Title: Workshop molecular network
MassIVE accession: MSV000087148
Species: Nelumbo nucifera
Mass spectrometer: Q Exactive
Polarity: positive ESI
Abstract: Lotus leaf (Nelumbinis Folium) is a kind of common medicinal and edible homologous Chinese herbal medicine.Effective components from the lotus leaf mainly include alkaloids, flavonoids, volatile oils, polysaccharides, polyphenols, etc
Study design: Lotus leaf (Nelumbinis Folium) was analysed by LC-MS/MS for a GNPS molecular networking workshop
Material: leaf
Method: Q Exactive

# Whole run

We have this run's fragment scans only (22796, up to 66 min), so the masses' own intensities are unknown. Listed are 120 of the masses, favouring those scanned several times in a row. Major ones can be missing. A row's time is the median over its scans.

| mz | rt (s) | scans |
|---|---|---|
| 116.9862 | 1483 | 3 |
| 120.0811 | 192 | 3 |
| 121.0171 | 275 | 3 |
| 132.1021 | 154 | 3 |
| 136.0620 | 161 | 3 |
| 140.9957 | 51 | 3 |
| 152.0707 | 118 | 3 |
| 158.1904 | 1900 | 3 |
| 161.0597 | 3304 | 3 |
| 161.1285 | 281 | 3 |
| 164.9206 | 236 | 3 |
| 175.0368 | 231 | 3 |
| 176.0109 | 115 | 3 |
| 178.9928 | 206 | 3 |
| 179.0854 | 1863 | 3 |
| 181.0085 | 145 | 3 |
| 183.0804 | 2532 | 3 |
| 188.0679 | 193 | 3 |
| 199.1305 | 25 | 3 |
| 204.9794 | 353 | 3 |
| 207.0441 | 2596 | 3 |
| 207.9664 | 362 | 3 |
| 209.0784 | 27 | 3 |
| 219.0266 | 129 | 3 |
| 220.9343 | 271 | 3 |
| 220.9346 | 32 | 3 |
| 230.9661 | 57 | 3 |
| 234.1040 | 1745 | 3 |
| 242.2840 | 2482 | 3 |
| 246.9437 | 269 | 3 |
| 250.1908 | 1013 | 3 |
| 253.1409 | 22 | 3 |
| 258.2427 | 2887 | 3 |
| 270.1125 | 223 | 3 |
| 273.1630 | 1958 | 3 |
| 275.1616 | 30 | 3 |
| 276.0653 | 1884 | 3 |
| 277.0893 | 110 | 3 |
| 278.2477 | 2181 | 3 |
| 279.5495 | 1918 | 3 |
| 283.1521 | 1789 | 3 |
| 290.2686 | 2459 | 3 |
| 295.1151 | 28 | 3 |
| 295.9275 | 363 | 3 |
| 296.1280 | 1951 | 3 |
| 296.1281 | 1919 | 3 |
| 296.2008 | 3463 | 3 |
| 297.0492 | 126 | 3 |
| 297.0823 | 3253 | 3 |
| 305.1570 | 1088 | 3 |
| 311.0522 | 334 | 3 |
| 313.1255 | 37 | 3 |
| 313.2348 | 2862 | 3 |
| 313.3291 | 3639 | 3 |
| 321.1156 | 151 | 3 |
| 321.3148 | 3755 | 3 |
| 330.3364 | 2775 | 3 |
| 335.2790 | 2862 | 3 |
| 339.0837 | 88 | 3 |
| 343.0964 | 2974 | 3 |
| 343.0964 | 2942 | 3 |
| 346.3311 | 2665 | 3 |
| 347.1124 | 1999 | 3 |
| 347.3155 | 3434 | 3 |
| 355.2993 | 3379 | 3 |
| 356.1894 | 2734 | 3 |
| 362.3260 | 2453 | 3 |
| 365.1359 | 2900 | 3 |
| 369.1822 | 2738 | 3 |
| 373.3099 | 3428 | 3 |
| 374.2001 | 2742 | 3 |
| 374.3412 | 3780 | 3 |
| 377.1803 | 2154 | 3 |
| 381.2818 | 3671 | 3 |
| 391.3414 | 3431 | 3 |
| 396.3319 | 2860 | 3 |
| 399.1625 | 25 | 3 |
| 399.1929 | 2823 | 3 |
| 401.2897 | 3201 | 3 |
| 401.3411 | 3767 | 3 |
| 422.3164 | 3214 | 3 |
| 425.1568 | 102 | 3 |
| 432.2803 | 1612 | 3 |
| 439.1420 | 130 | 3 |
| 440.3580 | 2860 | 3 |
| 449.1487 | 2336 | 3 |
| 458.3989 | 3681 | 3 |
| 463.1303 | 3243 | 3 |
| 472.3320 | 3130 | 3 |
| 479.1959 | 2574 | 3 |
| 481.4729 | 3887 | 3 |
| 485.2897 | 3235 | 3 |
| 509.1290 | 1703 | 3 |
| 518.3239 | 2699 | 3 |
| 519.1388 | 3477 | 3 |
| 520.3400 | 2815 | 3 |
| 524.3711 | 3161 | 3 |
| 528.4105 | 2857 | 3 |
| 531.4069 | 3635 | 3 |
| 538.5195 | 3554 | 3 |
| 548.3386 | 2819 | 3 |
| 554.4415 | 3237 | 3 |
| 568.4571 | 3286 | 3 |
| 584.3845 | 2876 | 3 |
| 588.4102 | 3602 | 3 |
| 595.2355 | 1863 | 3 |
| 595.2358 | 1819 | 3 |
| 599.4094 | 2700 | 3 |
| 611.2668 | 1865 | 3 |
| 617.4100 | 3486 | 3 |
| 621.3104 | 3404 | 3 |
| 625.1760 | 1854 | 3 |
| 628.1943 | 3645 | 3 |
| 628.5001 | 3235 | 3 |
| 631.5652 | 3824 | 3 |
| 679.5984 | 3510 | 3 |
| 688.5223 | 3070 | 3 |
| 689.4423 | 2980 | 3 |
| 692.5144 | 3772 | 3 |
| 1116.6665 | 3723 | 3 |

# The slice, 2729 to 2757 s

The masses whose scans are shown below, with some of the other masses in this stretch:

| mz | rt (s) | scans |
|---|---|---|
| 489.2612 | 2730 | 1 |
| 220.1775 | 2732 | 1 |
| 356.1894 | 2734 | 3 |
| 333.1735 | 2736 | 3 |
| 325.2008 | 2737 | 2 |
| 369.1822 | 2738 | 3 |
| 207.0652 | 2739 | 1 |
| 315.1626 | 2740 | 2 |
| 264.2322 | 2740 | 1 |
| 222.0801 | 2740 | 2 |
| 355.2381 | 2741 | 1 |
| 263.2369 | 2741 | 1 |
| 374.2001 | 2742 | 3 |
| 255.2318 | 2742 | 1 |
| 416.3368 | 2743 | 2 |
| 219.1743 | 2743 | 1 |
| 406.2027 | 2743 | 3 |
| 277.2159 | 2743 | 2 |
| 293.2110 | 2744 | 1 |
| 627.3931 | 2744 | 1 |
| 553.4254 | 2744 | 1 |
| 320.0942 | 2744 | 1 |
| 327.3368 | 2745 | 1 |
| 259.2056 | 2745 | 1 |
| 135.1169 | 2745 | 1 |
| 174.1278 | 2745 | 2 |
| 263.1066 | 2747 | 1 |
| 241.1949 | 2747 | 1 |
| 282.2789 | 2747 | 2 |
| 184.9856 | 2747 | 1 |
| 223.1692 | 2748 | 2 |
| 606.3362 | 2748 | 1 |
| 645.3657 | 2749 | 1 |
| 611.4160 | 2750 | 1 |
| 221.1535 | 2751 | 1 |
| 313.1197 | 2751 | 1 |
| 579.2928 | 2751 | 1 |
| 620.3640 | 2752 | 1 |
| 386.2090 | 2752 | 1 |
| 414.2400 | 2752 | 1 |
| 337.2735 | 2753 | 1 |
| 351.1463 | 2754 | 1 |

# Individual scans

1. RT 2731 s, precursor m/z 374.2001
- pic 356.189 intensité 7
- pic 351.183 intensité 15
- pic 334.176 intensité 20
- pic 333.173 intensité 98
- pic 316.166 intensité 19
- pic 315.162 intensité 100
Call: Candidate ion formulas, none certain: C18H32NO5S+, score 0.16. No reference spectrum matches.

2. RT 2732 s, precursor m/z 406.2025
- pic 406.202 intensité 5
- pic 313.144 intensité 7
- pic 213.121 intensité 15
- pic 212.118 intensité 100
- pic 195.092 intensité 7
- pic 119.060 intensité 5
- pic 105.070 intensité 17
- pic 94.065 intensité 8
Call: Composition C26H24N5+; not identified further. (p = 0.98).
Peak formulas, by exact mass: 94.065 C6H8N+; 105.070 C8H9+; 119.060 C7H7N2+; 195.092 C13H11N2+; 212.118 C13H14N3+ (C13H10N2 lost); 406.202 C26H24N5+ (precursor)

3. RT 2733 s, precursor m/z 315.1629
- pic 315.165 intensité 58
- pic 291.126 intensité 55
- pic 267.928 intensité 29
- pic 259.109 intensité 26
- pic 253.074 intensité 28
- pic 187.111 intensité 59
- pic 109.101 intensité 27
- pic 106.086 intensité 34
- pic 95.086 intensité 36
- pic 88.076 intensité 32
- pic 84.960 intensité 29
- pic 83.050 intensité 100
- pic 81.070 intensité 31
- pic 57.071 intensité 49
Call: Fragments with one fitting formula: 109.101 C8H13+, 106.086 C4H12NO2+, 95.086 C7H11+, 88.076 C4H10NO+, 83.050 C5H7O+, 81.070 C6H9+. Formula: undetermined. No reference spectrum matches.

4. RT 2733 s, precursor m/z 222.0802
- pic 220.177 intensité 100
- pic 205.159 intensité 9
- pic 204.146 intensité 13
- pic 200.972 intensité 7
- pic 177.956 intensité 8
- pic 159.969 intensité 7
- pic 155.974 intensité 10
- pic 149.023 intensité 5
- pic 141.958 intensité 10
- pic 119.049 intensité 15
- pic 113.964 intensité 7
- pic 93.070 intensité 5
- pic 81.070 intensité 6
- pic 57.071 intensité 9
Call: Fragments with one fitting formula: 93.070 C7H9+, 81.070 C6H9+. Formula: undetermined. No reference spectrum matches.

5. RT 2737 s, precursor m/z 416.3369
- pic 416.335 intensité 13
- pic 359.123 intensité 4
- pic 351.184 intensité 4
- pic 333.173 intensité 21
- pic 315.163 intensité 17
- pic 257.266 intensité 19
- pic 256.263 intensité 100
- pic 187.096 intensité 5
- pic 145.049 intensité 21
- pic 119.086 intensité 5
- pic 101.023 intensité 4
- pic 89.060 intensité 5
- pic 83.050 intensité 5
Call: Ion formula probably C23H46NO5+. (p = 0.60).
Peak formulas, by exact mass: 83.050 C5H7O+; 101.023 C4H5O3+; 119.086 C9H11+; 145.049 C6H9O4+; 187.096 C9H15O4+; 256.263 C16H34NO+ (C7H12O4 lost); 416.335 C23H46NO5+ (precursor)

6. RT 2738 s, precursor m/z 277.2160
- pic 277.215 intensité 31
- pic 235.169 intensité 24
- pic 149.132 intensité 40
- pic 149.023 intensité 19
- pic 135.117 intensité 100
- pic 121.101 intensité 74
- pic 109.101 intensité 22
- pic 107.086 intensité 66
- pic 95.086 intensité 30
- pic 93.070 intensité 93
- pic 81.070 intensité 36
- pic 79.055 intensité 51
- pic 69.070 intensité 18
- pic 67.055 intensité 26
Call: Composition C18H29O2+; not identified further. (p = 1.00).
Peak formulas, by exact mass: 67.055 C5H7+; 69.070 C5H9+; 79.055 C6H7+ (C12H22O2 lost); 81.070 C6H9+ (C12H20O2 lost); 93.070 C7H9+ (C11H20O2 lost); 95.086 C7H11+ (C11H18O2 lost); 107.086 C8H11+ (C10H18O2 lost); 109.101 C8H13+ (C10H16O2 lost); 121.101 C9H13+ (C9H16O2 lost); 135.117 C10H15+ (C8H14O2 lost); 149.132 C11H17+ (C7H12O2 lost); 235.169 C15H23O2+ (C3H6 lost); 277.215 C18H29O2+ (precursor)

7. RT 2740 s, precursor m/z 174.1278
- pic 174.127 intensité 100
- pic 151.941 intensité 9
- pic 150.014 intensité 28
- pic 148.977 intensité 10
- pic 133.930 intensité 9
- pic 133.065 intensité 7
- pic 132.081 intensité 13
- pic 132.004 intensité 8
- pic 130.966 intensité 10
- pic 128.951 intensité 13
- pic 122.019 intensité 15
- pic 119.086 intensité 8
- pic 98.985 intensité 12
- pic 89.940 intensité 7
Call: Ion formula probably C12H16N+. The call may need more than this one scan.

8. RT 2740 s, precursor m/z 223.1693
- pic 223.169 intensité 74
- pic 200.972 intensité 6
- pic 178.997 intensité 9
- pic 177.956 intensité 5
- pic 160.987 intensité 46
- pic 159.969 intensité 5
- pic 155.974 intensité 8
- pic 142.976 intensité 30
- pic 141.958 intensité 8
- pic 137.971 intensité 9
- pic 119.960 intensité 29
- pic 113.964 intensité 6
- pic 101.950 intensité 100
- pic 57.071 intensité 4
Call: Ion formula probably C14H23O2+. The call may need more than this one scan. Some main peaks are unassigned, so the spectrum may be mixed.

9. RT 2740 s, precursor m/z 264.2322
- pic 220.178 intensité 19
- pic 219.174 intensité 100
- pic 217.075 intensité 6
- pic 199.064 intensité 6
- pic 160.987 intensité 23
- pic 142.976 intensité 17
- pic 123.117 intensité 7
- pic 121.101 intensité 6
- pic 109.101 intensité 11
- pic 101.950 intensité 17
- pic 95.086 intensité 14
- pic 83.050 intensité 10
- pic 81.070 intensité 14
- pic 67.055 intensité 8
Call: Composition C17H30NO+; not identified further. (p = 0.92). Class: Benzene and substituted derivatives.
Peak formulas, by exact mass: 67.055 C5H7+ (C12H23NO lost); 81.070 C6H9+ (C11H21NO lost); 83.050 C5H7O+ (C12H23N lost); 95.086 C7H11+ (C10H19NO lost); 109.101 C8H13+ (C9H17NO lost); 121.101 C9H13+ (C8H17NO lost); 123.117 C9H15+ (C8H15NO lost); 219.174 C15H23O+ (C2H7N lost)

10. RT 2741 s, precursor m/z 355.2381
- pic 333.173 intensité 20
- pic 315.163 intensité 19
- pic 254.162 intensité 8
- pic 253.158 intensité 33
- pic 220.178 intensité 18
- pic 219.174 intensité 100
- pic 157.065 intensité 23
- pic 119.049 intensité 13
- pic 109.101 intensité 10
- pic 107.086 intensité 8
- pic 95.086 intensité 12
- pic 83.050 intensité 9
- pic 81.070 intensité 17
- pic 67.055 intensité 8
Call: Ion formula probably C22H31N2O2+. The call may need more than this one scan. (p = 0.64).
Peak formulas, by exact mass: 67.055 C5H7+; 81.070 C6H9+; 83.050 C5H7O+; 95.086 C7H11+; 107.086 C8H11+; 109.101 C8H13+; 119.049 C8H7O+; 157.065 C11H9O+ (C11H22N2O lost); 219.174 C15H23O+ (C7H8N2O lost); 253.158 C18H21O+ (C4H10N2O lost)
Possible structures for C22H30N2O2 [M+H]+ (probability): 1-[(3,5-ditert-butyl-4-hydroxyphenyl)methyl]-3-phenylurea, CC(C)(C)c1cc(CNC(=O)Nc2ccccc2)cc(C(C)(C)C)c1O: 0.17; not listed: 0.83

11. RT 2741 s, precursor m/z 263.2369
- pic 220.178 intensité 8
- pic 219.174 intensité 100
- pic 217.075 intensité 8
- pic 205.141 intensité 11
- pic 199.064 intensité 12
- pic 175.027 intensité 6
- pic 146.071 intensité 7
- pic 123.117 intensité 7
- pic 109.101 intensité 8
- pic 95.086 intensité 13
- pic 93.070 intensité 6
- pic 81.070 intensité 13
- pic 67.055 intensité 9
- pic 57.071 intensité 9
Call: Composition C18H31O+; not identified further. (p = 1.00).
Peak formulas, by exact mass: 57.071 C4H9+; 67.055 C5H7+ (C13H24O lost); 81.070 C6H9+ (C12H22O lost); 93.070 C7H9+ (C11H22O lost); 95.086 C7H11+ (C11H20O lost); 109.101 C8H13+ (C10H18O lost); 123.117 C9H15+ (C9H16O lost); 219.174 C15H23O+ (C3H8 lost)

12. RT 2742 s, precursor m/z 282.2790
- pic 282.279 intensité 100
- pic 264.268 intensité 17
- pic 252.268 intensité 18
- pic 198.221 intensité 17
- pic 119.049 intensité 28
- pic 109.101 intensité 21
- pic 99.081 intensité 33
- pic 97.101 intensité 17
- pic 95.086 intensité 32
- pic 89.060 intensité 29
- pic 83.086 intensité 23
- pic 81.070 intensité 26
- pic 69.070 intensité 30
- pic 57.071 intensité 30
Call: Composition C18H36NO+; not identified further. (p = 0.99).
Peak formulas, by exact mass: 57.071 C4H9+; 69.070 C5H9+; 81.070 C6H9+; 83.086 C6H11+ (C12H25NO lost); 95.086 C7H11+ (C11H25NO lost); 97.101 C7H13+ (C11H23NO lost); 99.081 C6H11O+ (C12H25N lost); 109.101 C8H13+ (C10H23NO lost); 198.221 C13H28N+ (C5H8O lost); 252.268 C17H34N+ (CH2O lost); 264.268 C18H34N+ (H2O lost); 282.279 C18H36NO+ (precursor)

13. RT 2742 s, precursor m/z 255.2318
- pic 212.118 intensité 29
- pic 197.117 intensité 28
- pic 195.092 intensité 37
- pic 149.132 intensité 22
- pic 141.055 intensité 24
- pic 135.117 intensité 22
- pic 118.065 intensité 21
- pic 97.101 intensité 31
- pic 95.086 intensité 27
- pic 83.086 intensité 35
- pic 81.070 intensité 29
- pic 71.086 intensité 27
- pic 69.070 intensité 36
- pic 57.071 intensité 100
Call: Composition C16H31O2+; not identified further. (p = 1.00).
Peak formulas, by exact mass: 57.071 C4H9+ (C12H22O2 lost); 69.070 C5H9+ (C11H22O2 lost); 71.086 C5H11+ (C11H20O2 lost); 81.070 C6H9+ (C10H22O2 lost); 83.086 C6H11+ (C10H20O2 lost); 95.086 C7H11+ (C9H20O2 lost); 97.101 C7H13+ (C9H18O2 lost); 135.117 C10H15+

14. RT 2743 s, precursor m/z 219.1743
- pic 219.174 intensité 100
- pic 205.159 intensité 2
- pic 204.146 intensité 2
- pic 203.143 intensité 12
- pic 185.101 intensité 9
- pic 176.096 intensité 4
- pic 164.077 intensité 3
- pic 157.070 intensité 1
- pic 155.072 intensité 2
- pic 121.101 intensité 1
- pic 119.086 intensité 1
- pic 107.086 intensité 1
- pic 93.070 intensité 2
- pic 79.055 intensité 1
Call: Composition C15H23O+; not identified further.

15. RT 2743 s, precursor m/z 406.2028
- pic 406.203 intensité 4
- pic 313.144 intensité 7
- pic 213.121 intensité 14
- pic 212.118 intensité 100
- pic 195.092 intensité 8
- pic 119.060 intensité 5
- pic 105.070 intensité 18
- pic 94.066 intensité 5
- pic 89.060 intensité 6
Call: Composition C26H24N5+; not identified further. (p = 0.98).
Peak formulas, by exact mass: 94.066 C6H8N+; 105.070 C8H9+; 119.060 C7H7N2+; 195.092 C13H11N2+; 212.118 C13H14N3+ (C13H10N2 lost); 406.203 C26H24N5+ (precursor)

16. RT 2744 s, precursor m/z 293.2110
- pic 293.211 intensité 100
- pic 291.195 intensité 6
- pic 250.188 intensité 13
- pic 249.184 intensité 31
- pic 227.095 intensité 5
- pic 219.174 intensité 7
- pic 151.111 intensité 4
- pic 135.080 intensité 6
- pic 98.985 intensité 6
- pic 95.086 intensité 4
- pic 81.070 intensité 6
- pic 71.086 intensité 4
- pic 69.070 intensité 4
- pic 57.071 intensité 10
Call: Composition C18H29O3+; not identified further. (p = 0.99).
Peak formulas, by exact mass: 57.071 C4H9+; 69.070 C5H9+; 71.086 C5H11+; 81.070 C6H9+; 95.086 C7H11+ (C11H18O3 lost); 135.080 C9H11O+ (C9H18O2 lost); 151.111 C10H15O+ (C8H14O2 lost); 219.174 C15H23O+ (C3H6O2 lost); 249.184 C16H25O2+ (C2H4O lost); 293.211 C18H29O3+ (precursor)

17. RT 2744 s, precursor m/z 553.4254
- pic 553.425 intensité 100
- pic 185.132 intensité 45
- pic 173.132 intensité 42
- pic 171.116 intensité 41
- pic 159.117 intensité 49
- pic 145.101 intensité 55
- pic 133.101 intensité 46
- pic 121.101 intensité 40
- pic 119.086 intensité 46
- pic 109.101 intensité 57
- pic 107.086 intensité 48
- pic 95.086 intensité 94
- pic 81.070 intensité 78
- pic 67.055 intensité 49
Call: Ion formula probably C36H57O4+. (p = 0.52).
Peak formulas, by exact mass: 67.055 C5H7+; 81.070 C6H9+; 95.086 C7H11+; 107.086 C8H11+; 109.101 C8H13+; 119.086 C9H11+; 121.101 C9H13+; 133.101 C10H13+; 145.101 C11H13+; 159.117 C12H15+; 171.116 C13H15+; 173.132 C13H17+; 185.132 C14H17+; 553.425 C36H57O4+ (precursor)

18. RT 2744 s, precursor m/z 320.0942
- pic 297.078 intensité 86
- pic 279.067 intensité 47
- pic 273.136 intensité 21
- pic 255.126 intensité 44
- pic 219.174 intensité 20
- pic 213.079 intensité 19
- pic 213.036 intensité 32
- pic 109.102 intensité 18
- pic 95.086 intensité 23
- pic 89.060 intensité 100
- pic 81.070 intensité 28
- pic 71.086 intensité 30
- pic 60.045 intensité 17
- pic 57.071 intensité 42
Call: Fragments with one fitting formula: 109.102 C8H13+, 95.086 C7H11+, 89.060 C4H9O2+, 81.070 C6H9+, 60.045 C2H6NO+. Commonly read as 89.060 (polyethylene glycol unit), though other structures fit. Formula: undetermined. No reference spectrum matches.

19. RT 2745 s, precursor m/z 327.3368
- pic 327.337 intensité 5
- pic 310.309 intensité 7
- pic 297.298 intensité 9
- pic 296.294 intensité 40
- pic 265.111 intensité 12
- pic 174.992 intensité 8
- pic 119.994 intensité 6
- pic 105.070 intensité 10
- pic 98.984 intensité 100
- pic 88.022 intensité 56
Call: Ion formula probably C20H43N2O+. The call may need more than this one scan. Some main peaks are unassigned, so the spectrum may be mixed.

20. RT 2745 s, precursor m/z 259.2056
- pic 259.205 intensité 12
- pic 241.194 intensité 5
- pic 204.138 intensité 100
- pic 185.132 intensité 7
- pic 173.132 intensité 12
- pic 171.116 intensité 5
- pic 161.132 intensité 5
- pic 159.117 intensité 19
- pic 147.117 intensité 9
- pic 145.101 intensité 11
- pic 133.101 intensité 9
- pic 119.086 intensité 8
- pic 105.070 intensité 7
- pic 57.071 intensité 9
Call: Composition C18H27O+; not identified further. Some main peaks are unassigned, so the spectrum may be mixed.

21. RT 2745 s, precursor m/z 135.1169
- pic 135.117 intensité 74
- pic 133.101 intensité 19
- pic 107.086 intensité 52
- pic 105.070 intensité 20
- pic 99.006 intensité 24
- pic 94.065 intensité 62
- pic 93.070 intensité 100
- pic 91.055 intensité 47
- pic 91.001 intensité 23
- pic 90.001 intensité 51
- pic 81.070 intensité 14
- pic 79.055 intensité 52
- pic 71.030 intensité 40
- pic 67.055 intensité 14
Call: Composition C10H15+; not identified further. (p = 1.00).
Peak formulas, by exact mass: 67.055 C5H7+ (C5H8 lost); 79.055 C6H7+ (C4H8 lost); 81.070 C6H9+ (C4H6 lost); 91.055 C7H7+ (C3H8 lost); 93.070 C7H9+ (C3H6 lost); 105.070 C8H9+ (C2H6 lost); 107.086 C8H11+ (C2H4 lost); 135.117 C10H15+ (precursor)

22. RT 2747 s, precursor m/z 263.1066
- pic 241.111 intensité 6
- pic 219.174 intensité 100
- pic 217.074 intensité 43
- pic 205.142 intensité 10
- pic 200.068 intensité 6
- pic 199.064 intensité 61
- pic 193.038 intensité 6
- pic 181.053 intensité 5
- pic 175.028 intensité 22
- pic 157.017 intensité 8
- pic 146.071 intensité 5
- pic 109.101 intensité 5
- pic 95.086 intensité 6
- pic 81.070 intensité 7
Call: Ion formula probably C18H15O2+. The call may need more than this one scan. Some main peaks are unassigned, so the spectrum may be mixed.

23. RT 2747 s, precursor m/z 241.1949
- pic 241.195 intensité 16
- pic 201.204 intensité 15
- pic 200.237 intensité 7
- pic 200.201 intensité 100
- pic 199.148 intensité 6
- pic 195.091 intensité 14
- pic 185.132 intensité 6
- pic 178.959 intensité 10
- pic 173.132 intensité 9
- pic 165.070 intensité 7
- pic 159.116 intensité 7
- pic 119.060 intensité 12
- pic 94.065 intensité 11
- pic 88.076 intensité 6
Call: Ion formula probably C18H25+. This ion alone may not settle the call. Some main peaks are unassigned, so the spectrum may be mixed.

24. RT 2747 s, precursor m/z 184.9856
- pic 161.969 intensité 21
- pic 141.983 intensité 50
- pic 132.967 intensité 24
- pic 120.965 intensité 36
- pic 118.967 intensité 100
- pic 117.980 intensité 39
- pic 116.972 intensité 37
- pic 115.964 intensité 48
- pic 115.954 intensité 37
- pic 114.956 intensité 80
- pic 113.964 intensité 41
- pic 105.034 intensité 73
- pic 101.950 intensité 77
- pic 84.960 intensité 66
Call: Reads as inorganic or metal-containing ion. (p = 0.80)

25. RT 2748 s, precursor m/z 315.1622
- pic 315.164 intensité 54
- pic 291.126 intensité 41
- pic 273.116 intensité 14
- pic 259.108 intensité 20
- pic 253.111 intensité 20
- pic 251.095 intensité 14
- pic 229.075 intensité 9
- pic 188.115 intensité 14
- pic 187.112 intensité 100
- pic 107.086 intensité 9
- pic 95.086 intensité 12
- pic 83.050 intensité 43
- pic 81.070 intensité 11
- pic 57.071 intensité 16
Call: Losses from the precursor: C3H6 to 273.116. Fragments with one fitting formula: 107.086 C8H11+, 95.086 C7H11+, 83.050 C5H7O+, 81.070 C6H9+. Formula: undetermined. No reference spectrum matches.

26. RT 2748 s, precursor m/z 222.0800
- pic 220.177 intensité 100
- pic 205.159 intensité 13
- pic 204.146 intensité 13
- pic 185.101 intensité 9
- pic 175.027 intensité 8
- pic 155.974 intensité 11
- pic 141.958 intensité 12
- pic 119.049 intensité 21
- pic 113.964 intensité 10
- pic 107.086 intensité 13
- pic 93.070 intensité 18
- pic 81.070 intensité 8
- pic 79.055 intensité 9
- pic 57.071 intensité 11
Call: Fragments with one fitting formula: 107.086 C8H11+, 93.070 C7H9+, 81.070 C6H9+, 79.055 C6H7+. Formula: undetermined. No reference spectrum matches.

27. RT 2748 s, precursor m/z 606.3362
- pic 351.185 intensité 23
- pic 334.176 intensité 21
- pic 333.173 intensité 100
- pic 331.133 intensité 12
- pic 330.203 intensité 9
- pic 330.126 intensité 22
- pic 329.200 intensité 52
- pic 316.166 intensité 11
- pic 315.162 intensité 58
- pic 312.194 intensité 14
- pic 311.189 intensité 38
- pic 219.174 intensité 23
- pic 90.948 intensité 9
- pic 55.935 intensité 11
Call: Formula: undetermined. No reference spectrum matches.

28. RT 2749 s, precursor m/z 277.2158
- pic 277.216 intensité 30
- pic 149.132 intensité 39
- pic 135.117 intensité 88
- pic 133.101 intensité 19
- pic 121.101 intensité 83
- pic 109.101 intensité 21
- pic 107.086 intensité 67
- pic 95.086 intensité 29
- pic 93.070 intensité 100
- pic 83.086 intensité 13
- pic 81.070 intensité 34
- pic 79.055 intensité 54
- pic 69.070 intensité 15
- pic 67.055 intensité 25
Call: Composition C18H29O2+; not identified further. (p = 1.00).
Peak formulas, by exact mass: 67.055 C5H7+; 69.070 C5H9+; 79.055 C6H7+ (C12H22O2 lost); 81.070 C6H9+ (C12H20O2 lost); 83.086 C6H11+ (C12H18O2 lost); 93.070 C7H9+ (C11H20O2 lost); 95.086 C7H11+ (C11H18O2 lost); 107.086 C8H11+ (C10H18O2 lost); 109.101 C8H13+ (C10H16O2 lost); 121.101 C9H13+ (C9H16O2 lost); 133.101 C10H13+ (C8H16O2 lost); 135.117 C10H15+ (C8H14O2 lost); 149.132 C11H17+ (C7H12O2 lost); 277.216 C18H29O2+ (precursor)

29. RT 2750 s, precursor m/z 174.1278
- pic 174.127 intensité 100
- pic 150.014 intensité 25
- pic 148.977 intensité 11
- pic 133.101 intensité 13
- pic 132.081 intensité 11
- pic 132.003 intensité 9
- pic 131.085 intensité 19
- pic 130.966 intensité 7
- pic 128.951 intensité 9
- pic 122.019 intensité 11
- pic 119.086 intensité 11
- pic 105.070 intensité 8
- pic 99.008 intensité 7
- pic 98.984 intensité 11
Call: Ion formula probably C12H16N+. The call may need more than this one scan.

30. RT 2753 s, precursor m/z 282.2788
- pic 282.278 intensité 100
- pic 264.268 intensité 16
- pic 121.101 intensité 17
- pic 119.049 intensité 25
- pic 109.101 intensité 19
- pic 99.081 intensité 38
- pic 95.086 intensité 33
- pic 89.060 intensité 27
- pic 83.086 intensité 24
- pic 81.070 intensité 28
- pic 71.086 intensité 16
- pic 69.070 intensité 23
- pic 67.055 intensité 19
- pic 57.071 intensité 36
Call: Composition C18H36NO+; not identified further. (p = 0.99).
Peak formulas, by exact mass: 57.071 C4H9+; 67.055 C5H7+; 69.070 C5H9+; 71.086 C5H11+; 81.070 C6H9+; 83.086 C6H11+ (C12H25NO lost); 95.086 C7H11+ (C11H25NO lost); 99.081 C6H11O+ (C12H25N lost); 109.101 C8H13+ (C10H23NO lost); 121.101 C9H13+; 264.268 C18H34N+ (H2O lost); 282.278 C18H36NO+ (precursor)

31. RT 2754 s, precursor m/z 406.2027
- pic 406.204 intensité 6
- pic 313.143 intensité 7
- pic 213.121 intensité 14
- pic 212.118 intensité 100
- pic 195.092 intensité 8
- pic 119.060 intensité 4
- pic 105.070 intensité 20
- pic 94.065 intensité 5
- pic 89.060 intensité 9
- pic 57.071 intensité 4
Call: Composition C26H24N5+; not identified further. (p = 0.98).
Peak formulas, by exact mass: 57.071 C4H9+; 94.065 C6H8N+; 105.070 C8H9+; 119.060 C7H7N2+; 195.092 C13H11N2+; 212.118 C13H14N3+ (C13H10N2 lost); 406.204 C26H24N5+ (precursor)

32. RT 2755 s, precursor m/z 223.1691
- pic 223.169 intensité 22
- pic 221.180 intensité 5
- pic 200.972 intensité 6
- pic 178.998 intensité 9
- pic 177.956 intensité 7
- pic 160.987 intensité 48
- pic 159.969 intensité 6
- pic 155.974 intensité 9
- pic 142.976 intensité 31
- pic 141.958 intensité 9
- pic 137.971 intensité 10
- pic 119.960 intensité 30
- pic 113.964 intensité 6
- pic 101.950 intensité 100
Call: Ion formula probably C14H23O2+. The call may need more than this one scan. Some main peaks are unassigned, so the spectrum may be mixed.

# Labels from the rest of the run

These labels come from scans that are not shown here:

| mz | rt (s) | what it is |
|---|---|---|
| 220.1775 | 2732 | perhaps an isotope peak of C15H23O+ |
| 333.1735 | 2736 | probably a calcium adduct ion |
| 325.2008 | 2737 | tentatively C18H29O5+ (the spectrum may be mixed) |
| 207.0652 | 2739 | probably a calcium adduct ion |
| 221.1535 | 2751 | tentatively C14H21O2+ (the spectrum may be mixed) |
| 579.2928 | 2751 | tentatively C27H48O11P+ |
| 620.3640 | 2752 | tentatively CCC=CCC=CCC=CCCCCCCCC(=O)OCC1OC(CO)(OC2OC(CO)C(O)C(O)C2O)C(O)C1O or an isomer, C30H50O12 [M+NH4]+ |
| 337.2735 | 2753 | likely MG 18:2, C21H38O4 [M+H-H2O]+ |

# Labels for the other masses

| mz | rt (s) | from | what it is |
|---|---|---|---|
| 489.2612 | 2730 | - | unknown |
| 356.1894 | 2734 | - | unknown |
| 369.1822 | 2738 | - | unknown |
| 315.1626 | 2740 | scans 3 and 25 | unknown |
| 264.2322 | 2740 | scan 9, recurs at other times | C17H30NO+ (perhaps background, or a peak's tail) |
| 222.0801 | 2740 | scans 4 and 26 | unknown |
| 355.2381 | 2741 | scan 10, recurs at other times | tentatively C22H31N2O2+ (perhaps background, or a peak's tail) |
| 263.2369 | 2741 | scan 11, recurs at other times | C18H31O+ (perhaps background, or a peak's tail) |
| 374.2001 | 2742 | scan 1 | unknown |
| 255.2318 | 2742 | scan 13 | C16H31O2+ |
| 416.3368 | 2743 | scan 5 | tentatively C23H46NO5+ |
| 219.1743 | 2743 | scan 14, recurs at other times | probably C15H23O+ (perhaps background, or a peak's tail) |
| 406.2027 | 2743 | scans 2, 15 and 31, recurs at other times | C26H24N5+ (perhaps background, or a peak's tail) |
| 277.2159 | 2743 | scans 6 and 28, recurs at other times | C18H29O2+ (perhaps background, or a peak's tail) |
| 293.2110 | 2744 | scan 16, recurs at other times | C18H29O3+ (perhaps background, or a peak's tail) |
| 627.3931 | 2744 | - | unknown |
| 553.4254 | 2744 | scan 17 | tentatively C36H57O4+ |
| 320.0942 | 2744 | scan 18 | unknown |
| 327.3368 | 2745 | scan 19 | tentatively C20H43N2O+ (the spectrum may be mixed) |
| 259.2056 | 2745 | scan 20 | probably C18H27O+ (the spectrum may be mixed) |
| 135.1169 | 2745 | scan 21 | C10H15+ |
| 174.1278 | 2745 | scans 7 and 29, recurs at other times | tentatively C12H16N+ (perhaps background, or a peak's tail) |
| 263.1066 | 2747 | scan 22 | tentatively C18H15O2+ (the spectrum may be mixed) |
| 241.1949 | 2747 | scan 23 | tentatively C18H25+ (the spectrum may be mixed) |
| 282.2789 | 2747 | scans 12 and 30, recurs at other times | C18H36NO+ (perhaps background, or a peak's tail) |
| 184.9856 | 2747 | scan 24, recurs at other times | probably an inorganic or metal-containing ion (perhaps background, or a peak's tail) |
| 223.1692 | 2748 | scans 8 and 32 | tentatively C14H23O2+ (the spectrum may be mixed) |
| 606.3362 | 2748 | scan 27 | unknown |
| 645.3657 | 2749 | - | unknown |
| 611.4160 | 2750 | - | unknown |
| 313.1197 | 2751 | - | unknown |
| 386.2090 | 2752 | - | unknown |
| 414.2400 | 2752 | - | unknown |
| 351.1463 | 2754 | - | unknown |